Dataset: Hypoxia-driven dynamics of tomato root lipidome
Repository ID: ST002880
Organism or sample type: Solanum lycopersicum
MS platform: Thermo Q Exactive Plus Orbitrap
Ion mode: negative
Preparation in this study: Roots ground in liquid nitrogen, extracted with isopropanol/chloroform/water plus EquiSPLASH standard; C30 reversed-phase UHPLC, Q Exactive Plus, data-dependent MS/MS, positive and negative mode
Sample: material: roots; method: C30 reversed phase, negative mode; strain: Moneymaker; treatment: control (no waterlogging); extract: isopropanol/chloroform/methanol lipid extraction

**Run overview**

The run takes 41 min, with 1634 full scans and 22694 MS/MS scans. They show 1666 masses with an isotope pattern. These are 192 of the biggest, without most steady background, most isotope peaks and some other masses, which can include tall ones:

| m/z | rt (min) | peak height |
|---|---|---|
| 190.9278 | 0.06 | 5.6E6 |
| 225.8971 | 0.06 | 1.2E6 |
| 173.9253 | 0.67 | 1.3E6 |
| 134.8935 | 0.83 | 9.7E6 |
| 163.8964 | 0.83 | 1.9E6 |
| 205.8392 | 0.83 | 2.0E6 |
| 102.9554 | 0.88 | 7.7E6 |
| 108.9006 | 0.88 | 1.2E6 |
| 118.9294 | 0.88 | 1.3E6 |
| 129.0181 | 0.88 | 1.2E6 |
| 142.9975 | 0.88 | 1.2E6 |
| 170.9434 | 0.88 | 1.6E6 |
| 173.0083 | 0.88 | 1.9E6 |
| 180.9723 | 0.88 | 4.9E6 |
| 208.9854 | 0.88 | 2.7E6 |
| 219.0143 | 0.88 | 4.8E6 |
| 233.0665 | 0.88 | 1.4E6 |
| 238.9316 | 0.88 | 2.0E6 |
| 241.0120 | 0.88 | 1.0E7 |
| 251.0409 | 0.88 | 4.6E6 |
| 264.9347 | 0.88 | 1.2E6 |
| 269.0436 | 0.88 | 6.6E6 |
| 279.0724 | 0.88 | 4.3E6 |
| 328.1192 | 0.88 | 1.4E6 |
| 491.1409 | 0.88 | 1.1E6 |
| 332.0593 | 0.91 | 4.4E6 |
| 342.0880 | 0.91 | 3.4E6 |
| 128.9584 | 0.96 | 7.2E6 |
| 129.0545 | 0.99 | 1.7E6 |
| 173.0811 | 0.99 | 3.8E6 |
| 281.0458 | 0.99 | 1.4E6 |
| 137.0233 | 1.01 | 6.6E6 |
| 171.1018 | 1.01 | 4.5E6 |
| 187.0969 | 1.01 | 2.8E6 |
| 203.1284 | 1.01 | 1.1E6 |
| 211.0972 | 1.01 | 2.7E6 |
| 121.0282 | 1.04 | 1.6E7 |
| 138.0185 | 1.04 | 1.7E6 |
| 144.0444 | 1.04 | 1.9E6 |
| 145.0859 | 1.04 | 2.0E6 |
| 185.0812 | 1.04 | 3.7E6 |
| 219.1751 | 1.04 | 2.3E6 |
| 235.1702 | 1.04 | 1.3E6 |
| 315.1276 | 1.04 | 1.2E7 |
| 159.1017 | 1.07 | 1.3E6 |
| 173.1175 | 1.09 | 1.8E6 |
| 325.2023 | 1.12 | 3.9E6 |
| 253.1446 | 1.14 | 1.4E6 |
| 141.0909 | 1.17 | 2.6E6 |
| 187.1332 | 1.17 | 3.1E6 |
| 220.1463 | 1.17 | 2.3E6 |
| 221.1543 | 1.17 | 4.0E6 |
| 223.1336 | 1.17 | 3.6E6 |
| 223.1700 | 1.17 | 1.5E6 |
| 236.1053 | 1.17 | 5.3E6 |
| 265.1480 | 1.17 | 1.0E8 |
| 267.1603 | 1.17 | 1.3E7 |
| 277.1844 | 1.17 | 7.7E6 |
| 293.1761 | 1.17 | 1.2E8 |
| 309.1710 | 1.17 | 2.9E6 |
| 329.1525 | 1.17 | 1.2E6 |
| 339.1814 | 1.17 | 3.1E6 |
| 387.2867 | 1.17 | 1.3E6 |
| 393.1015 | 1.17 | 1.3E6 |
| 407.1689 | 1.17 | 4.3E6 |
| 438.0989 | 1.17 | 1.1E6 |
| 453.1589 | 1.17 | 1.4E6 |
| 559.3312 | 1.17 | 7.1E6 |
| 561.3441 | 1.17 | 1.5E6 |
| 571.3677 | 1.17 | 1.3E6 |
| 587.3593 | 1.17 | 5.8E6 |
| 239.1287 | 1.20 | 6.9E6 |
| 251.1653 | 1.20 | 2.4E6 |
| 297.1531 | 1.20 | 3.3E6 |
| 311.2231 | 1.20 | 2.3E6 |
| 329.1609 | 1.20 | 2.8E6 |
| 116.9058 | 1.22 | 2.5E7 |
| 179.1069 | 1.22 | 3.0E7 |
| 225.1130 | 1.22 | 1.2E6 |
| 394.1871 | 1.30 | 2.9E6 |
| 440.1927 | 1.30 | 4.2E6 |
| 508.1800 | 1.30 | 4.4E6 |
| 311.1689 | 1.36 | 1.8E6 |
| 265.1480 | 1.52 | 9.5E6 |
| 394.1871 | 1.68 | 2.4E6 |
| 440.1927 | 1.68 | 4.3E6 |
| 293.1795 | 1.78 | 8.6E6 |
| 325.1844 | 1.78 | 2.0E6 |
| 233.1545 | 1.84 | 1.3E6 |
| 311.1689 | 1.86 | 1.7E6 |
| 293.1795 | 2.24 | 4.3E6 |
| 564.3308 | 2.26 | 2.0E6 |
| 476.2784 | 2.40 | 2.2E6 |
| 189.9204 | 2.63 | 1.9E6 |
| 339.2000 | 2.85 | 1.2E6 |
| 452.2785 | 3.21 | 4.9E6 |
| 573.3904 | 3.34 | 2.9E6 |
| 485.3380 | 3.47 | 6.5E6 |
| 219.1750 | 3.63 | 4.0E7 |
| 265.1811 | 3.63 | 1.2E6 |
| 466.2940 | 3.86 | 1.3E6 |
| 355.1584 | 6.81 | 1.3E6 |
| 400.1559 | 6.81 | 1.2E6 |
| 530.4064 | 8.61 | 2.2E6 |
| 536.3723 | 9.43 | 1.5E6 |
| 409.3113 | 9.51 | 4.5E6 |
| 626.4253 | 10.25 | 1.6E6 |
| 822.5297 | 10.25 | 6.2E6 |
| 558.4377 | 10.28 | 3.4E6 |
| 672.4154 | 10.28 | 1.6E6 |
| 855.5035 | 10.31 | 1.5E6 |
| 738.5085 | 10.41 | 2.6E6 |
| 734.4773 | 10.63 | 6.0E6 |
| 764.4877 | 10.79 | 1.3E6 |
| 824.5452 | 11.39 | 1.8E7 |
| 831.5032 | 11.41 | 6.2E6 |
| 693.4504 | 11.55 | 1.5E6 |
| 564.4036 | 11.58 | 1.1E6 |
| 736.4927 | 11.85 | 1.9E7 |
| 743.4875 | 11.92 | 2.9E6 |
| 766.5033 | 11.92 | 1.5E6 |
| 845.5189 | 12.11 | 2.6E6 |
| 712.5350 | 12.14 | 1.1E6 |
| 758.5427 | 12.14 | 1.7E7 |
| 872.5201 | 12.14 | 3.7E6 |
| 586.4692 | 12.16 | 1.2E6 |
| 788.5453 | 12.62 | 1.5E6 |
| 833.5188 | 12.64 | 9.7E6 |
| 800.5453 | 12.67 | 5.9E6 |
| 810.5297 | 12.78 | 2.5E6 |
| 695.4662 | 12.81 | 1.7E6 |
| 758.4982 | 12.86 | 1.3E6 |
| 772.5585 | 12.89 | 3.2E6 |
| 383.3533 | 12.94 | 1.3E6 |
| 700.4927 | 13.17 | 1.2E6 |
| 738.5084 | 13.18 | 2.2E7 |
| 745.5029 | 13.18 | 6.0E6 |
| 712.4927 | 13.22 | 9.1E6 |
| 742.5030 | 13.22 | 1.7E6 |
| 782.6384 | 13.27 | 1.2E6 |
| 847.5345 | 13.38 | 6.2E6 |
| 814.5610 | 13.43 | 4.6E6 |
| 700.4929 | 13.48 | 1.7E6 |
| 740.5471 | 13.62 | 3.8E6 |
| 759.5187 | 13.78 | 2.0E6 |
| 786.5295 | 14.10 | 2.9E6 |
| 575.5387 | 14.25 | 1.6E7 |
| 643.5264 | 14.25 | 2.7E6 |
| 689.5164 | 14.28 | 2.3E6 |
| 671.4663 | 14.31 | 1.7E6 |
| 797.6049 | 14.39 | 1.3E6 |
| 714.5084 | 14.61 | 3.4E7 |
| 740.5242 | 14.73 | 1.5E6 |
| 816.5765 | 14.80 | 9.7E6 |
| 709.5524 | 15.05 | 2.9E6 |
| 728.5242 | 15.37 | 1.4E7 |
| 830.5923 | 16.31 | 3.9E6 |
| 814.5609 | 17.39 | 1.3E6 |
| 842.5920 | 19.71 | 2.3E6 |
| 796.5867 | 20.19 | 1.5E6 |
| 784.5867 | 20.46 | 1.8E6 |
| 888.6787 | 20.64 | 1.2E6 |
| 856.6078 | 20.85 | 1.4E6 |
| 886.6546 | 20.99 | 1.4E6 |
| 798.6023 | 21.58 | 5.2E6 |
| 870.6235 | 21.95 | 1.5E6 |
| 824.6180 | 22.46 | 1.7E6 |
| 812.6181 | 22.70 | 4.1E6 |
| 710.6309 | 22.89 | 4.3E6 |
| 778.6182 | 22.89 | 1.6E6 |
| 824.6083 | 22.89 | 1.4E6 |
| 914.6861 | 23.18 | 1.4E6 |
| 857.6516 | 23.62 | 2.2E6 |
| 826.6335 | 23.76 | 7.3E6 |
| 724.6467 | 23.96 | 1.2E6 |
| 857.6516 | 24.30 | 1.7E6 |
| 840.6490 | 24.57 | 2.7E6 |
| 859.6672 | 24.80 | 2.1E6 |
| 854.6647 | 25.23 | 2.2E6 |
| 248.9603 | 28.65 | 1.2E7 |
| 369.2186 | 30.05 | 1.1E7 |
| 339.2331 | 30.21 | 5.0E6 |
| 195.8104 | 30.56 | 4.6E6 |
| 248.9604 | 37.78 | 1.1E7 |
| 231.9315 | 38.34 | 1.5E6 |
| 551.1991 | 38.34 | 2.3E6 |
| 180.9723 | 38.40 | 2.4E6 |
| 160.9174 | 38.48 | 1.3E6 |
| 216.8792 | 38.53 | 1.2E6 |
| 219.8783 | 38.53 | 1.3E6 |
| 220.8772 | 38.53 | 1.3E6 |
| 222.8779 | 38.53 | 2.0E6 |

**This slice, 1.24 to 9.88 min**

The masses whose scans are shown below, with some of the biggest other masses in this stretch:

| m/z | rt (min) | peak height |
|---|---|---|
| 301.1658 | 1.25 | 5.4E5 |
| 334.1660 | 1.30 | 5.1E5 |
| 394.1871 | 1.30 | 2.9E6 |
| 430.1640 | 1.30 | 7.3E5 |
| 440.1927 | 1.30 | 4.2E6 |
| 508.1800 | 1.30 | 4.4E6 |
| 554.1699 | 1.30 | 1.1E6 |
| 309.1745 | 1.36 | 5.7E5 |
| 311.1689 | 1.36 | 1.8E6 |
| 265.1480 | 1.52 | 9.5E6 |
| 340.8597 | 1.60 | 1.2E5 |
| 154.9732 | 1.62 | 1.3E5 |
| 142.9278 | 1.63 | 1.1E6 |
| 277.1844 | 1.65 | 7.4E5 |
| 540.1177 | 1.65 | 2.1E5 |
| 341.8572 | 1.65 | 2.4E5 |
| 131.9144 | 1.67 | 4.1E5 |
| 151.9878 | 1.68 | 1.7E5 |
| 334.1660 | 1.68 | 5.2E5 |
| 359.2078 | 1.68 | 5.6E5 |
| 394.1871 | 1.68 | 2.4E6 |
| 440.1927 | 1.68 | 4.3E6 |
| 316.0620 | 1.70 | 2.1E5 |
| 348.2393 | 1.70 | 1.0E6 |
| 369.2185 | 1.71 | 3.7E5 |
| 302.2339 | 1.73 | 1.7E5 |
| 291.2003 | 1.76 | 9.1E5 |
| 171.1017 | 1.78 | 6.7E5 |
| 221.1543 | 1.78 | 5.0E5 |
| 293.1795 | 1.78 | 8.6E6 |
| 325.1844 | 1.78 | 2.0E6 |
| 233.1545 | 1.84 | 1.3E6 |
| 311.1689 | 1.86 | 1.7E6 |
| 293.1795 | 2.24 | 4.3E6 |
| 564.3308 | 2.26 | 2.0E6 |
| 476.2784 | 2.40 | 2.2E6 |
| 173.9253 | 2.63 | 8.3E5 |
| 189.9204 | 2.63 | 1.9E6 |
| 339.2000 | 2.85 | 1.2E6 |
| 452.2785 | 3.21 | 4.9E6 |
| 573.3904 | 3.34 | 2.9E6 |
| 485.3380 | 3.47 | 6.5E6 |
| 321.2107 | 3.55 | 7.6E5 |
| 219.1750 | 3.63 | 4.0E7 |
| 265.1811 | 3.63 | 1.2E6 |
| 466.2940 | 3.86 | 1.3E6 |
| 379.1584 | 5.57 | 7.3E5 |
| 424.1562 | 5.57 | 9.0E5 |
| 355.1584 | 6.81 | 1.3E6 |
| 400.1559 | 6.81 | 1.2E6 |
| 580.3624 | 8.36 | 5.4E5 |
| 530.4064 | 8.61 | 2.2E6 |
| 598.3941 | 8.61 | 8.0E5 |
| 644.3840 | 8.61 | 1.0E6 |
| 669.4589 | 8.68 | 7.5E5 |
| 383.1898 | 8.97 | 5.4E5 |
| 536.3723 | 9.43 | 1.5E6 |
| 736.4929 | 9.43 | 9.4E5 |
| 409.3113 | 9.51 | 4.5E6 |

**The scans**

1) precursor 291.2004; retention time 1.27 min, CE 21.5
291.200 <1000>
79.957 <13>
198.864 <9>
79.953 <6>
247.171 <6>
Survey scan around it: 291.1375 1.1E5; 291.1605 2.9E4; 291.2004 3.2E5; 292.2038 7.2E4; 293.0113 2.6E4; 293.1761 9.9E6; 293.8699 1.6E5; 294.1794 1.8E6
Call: Composition C15H31O3S-; not identified further. This scan alone may not settle the call.

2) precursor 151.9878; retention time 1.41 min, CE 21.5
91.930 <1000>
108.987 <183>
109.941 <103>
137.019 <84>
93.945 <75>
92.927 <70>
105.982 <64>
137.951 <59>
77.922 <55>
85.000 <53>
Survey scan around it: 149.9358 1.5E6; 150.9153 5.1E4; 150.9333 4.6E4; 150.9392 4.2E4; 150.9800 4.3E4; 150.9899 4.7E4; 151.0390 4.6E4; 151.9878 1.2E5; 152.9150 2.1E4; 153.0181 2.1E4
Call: Reads as inorganic or metal-containing ion.

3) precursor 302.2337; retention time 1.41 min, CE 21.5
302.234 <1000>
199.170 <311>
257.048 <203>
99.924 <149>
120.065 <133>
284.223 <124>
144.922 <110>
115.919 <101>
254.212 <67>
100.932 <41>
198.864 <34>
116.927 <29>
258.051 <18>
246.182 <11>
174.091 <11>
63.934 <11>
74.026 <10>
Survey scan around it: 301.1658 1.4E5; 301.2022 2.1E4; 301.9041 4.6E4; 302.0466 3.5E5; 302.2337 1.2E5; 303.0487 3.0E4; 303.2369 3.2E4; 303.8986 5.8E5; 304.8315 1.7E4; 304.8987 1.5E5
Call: Likely formula C16H33NO4 ([M-H]-, ion C16H32NO4-). The spectrum may be mixed.

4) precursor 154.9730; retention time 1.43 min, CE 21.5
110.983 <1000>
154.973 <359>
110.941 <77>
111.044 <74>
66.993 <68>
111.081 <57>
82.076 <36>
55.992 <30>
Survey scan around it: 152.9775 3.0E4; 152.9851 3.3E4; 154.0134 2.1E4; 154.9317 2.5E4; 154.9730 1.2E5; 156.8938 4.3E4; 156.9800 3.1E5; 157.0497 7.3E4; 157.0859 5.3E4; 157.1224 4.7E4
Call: Reads as inorganic or metal-containing ion.

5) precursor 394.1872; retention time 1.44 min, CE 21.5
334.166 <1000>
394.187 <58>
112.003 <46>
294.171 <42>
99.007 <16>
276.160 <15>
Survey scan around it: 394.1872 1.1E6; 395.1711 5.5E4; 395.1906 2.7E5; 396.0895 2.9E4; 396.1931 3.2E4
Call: Ion formula probably C20H28NO7-.
Annotated peaks:
  294.171 C16H24NO4-
  334.166 C18H24NO5- loss of C2H4O2
  394.187 precursor

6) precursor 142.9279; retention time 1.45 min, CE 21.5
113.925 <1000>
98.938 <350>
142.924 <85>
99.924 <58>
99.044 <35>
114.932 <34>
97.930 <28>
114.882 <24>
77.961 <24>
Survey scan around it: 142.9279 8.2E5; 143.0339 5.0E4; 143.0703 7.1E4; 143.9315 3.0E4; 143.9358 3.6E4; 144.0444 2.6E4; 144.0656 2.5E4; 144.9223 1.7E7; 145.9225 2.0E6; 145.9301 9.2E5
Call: Reads as inorganic or metal-containing ion.

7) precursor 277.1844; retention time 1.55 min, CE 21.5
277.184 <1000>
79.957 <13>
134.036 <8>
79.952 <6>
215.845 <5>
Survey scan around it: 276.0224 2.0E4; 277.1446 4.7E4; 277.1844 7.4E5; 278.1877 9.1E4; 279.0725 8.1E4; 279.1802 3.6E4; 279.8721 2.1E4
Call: Composition C14H29O3S-; not identified further.

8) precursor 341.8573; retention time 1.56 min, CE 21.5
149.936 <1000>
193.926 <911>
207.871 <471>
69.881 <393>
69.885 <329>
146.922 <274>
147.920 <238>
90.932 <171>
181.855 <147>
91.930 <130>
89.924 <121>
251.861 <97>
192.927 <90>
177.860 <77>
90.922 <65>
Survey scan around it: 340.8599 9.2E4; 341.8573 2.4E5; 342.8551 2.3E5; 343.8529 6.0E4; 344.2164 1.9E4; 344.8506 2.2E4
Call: Reads as inorganic or metal-containing ion.

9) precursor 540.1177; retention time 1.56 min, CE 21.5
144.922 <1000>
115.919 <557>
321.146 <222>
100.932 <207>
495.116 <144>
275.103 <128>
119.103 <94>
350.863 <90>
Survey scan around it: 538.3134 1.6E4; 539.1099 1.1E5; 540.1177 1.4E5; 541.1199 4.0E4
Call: Reads as inorganic or metal-containing ion.

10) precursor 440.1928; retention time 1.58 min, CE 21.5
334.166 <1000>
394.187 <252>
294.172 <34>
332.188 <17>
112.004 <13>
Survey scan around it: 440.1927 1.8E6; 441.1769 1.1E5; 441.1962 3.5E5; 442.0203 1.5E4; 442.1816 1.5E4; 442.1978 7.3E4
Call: Composition C21H30NO9-; not identified further.
Annotated peaks:
  334.166 C18H24NO5-
  394.187 C20H28NO7- loss of CH2O2

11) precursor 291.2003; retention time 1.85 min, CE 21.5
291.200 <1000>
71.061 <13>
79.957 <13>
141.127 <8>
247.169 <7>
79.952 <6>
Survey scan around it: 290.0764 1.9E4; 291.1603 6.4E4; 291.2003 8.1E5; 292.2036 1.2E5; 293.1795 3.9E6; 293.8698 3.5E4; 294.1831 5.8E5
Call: Ion formula probably C15H31O3S-. This scan alone may not settle the call.

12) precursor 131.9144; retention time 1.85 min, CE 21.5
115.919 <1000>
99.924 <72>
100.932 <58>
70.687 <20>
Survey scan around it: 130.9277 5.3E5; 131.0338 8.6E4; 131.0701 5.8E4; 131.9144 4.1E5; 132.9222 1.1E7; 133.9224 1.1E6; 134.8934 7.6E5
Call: Reads as inorganic or metal-containing ion. This scan alone may not settle the call.

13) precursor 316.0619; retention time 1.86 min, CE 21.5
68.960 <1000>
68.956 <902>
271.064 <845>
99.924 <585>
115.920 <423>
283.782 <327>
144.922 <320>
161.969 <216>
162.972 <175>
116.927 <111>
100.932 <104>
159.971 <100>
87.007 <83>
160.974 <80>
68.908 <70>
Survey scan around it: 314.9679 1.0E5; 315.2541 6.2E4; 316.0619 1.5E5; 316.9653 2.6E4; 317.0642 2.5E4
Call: Reads as inorganic or metal-containing ion.

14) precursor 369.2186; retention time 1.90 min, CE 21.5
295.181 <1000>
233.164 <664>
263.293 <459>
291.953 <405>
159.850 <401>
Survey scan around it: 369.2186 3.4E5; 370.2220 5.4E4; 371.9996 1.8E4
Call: Ion formula probably C22H29N2O3-. This scan alone may not settle the call.

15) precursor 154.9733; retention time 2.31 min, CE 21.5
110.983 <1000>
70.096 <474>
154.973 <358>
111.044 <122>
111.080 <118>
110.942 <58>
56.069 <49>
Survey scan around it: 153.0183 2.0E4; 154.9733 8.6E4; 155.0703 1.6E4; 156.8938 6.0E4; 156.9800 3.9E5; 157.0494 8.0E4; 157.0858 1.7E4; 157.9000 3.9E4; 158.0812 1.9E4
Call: Reads as inorganic or metal-containing ion.

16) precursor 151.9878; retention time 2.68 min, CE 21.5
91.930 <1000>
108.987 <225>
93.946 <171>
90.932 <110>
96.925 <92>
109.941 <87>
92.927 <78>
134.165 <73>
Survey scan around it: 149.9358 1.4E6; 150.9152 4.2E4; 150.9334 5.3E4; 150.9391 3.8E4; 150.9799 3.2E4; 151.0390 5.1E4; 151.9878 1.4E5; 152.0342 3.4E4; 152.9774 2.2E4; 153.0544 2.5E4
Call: Reads as inorganic or metal-containing ion.

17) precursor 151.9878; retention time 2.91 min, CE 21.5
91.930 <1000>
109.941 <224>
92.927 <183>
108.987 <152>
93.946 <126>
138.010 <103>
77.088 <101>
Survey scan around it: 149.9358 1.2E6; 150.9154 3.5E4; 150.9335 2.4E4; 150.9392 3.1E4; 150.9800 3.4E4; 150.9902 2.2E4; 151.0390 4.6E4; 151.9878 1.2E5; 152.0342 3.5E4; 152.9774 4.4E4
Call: Reads as inorganic or metal-containing ion.

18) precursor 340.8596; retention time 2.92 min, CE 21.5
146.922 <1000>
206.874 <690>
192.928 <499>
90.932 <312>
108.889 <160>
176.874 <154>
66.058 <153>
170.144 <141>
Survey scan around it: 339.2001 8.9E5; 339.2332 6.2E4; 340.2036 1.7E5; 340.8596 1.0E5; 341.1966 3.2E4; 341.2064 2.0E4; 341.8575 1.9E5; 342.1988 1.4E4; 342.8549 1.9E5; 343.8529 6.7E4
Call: Reads as inorganic or metal-containing ion. The spectrum may be mixed.

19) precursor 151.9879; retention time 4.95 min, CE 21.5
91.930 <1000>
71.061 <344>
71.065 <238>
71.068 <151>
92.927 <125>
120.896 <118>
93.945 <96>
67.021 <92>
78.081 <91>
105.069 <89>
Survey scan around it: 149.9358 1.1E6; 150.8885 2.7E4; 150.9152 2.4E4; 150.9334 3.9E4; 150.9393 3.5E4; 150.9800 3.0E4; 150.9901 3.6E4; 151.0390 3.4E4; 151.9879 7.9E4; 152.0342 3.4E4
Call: Reads as inorganic or metal-containing ion.

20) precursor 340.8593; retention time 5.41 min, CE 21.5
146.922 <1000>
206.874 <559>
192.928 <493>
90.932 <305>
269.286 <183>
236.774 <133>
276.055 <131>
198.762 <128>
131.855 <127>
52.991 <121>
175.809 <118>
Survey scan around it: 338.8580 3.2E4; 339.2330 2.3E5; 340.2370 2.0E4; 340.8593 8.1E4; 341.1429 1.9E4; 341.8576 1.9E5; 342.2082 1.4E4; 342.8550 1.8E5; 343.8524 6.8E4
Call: Reads as inorganic or metal-containing ion.

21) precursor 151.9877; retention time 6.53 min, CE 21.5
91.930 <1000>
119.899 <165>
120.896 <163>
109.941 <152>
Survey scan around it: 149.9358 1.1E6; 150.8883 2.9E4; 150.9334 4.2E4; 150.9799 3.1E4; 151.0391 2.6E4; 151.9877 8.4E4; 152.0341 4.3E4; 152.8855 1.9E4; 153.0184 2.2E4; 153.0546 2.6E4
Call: Reads as inorganic or metal-containing ion.

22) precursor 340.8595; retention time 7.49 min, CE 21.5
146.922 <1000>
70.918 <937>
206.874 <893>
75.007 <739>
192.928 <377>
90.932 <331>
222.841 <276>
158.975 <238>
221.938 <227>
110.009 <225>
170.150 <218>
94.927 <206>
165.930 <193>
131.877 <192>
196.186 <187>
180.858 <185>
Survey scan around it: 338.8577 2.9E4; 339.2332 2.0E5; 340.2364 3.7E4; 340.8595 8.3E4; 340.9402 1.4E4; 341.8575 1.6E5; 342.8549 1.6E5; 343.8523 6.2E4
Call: Reads as inorganic or metal-containing ion.

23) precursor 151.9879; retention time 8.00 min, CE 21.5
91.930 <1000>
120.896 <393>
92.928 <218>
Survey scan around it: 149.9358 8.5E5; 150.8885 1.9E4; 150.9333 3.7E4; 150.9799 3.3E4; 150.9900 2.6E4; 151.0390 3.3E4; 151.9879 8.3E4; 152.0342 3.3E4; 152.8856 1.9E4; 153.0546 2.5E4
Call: Reads as inorganic or metal-containing ion.

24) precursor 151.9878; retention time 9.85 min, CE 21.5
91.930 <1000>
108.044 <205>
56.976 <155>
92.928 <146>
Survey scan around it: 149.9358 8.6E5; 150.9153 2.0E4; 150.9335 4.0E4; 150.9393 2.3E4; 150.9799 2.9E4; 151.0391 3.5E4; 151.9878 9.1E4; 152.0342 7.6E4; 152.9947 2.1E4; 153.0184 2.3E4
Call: Reads as inorganic or metal-containing ion.

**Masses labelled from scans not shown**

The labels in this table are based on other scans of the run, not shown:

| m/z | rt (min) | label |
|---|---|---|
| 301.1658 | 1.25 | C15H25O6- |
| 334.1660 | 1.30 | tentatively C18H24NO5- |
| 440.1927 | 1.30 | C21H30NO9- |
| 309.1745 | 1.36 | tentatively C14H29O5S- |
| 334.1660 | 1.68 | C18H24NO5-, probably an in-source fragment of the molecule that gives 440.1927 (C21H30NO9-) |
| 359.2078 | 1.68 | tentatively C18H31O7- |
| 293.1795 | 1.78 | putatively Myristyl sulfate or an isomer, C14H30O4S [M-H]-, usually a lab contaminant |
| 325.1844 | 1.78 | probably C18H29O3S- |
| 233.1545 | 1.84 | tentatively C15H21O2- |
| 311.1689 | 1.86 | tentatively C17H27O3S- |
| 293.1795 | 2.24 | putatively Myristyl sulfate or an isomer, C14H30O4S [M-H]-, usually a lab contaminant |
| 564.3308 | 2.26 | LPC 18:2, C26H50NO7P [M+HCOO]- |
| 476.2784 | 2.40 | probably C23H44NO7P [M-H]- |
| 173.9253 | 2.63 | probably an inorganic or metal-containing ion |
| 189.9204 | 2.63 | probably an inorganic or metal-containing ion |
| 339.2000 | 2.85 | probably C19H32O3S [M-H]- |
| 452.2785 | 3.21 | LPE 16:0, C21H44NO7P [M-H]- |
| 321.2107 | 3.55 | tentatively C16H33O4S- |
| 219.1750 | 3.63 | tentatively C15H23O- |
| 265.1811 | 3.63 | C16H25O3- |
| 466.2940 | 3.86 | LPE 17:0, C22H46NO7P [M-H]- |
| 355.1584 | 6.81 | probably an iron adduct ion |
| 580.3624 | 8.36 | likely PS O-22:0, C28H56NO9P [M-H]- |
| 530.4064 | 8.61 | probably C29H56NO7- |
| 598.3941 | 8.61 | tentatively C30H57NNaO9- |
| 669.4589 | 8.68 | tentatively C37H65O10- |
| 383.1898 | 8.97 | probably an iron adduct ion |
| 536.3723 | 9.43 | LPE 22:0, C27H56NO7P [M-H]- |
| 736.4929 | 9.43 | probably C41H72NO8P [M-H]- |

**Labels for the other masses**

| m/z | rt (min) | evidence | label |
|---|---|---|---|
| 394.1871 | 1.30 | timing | probably [M-H]- of the molecule that gives 440.1927 (C20H29NO7) |
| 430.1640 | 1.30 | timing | probably [M+Cl]- of the molecule that gives 440.1927 (C20H29NO7) |
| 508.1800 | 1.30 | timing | probably [M+HCOO+HCOONa]- of the molecule that gives 440.1927 (C20H29NO7) |
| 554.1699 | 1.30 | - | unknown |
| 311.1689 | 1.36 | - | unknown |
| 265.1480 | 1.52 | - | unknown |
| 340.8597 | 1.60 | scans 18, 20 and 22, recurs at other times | probably an inorganic or metal-containing ion (perhaps background, or a peak's tail) |
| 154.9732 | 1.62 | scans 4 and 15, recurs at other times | probably an inorganic or metal-containing ion (perhaps background, or a peak's tail) |
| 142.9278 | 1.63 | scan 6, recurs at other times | probably an inorganic or metal-containing ion (perhaps background, or a peak's tail) |
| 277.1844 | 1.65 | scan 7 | probably C14H29O3S- |
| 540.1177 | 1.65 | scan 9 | probably an inorganic or metal-containing ion |
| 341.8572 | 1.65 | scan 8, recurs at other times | probably an inorganic or metal-containing ion (perhaps background, or a peak's tail) |
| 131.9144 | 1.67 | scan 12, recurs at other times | probably an inorganic or metal-containing ion (perhaps background, or a peak's tail) |
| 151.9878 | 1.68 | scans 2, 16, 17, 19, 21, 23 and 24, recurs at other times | probably an inorganic or metal-containing ion (perhaps background, or a peak's tail) |
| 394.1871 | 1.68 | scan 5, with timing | C20H28NO7-, probably an in-source fragment of the molecule that gives 440.1927 (C21H30NO9-) |
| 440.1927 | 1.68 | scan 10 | C21H30NO9- |
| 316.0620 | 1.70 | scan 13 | probably an inorganic or metal-containing ion |
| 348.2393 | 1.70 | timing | probably [M+HCOO]- of the molecule that gives 302.2339 (C16H33NO4) |
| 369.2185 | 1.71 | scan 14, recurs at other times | tentatively C22H29N2O3- (perhaps background, or a peak's tail) |
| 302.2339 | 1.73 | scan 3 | probably C16H33NO4 [M-H]- (the spectrum may be mixed) |
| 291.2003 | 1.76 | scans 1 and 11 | probably C15H31O3S- |
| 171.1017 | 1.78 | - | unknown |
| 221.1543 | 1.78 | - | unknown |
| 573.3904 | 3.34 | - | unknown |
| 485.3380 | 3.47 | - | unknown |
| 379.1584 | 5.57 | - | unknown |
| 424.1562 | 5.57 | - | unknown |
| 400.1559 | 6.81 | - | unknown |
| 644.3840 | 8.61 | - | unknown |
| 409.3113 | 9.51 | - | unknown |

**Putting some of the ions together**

- At 1.30 min, 4 masses probably come from one molecule, C20H29NO7: 440.1927 [M+HCOO]-, 394.1871 [M-H]-, 430.1640 [M+Cl]- and 508.1800 [M+HCOO+HCOONa]-.
- At 1.73 min, 2 masses probably come from one molecule, C16H33NO4: 302.2339 [M-H]- and 348.2393 [M+HCOO]-.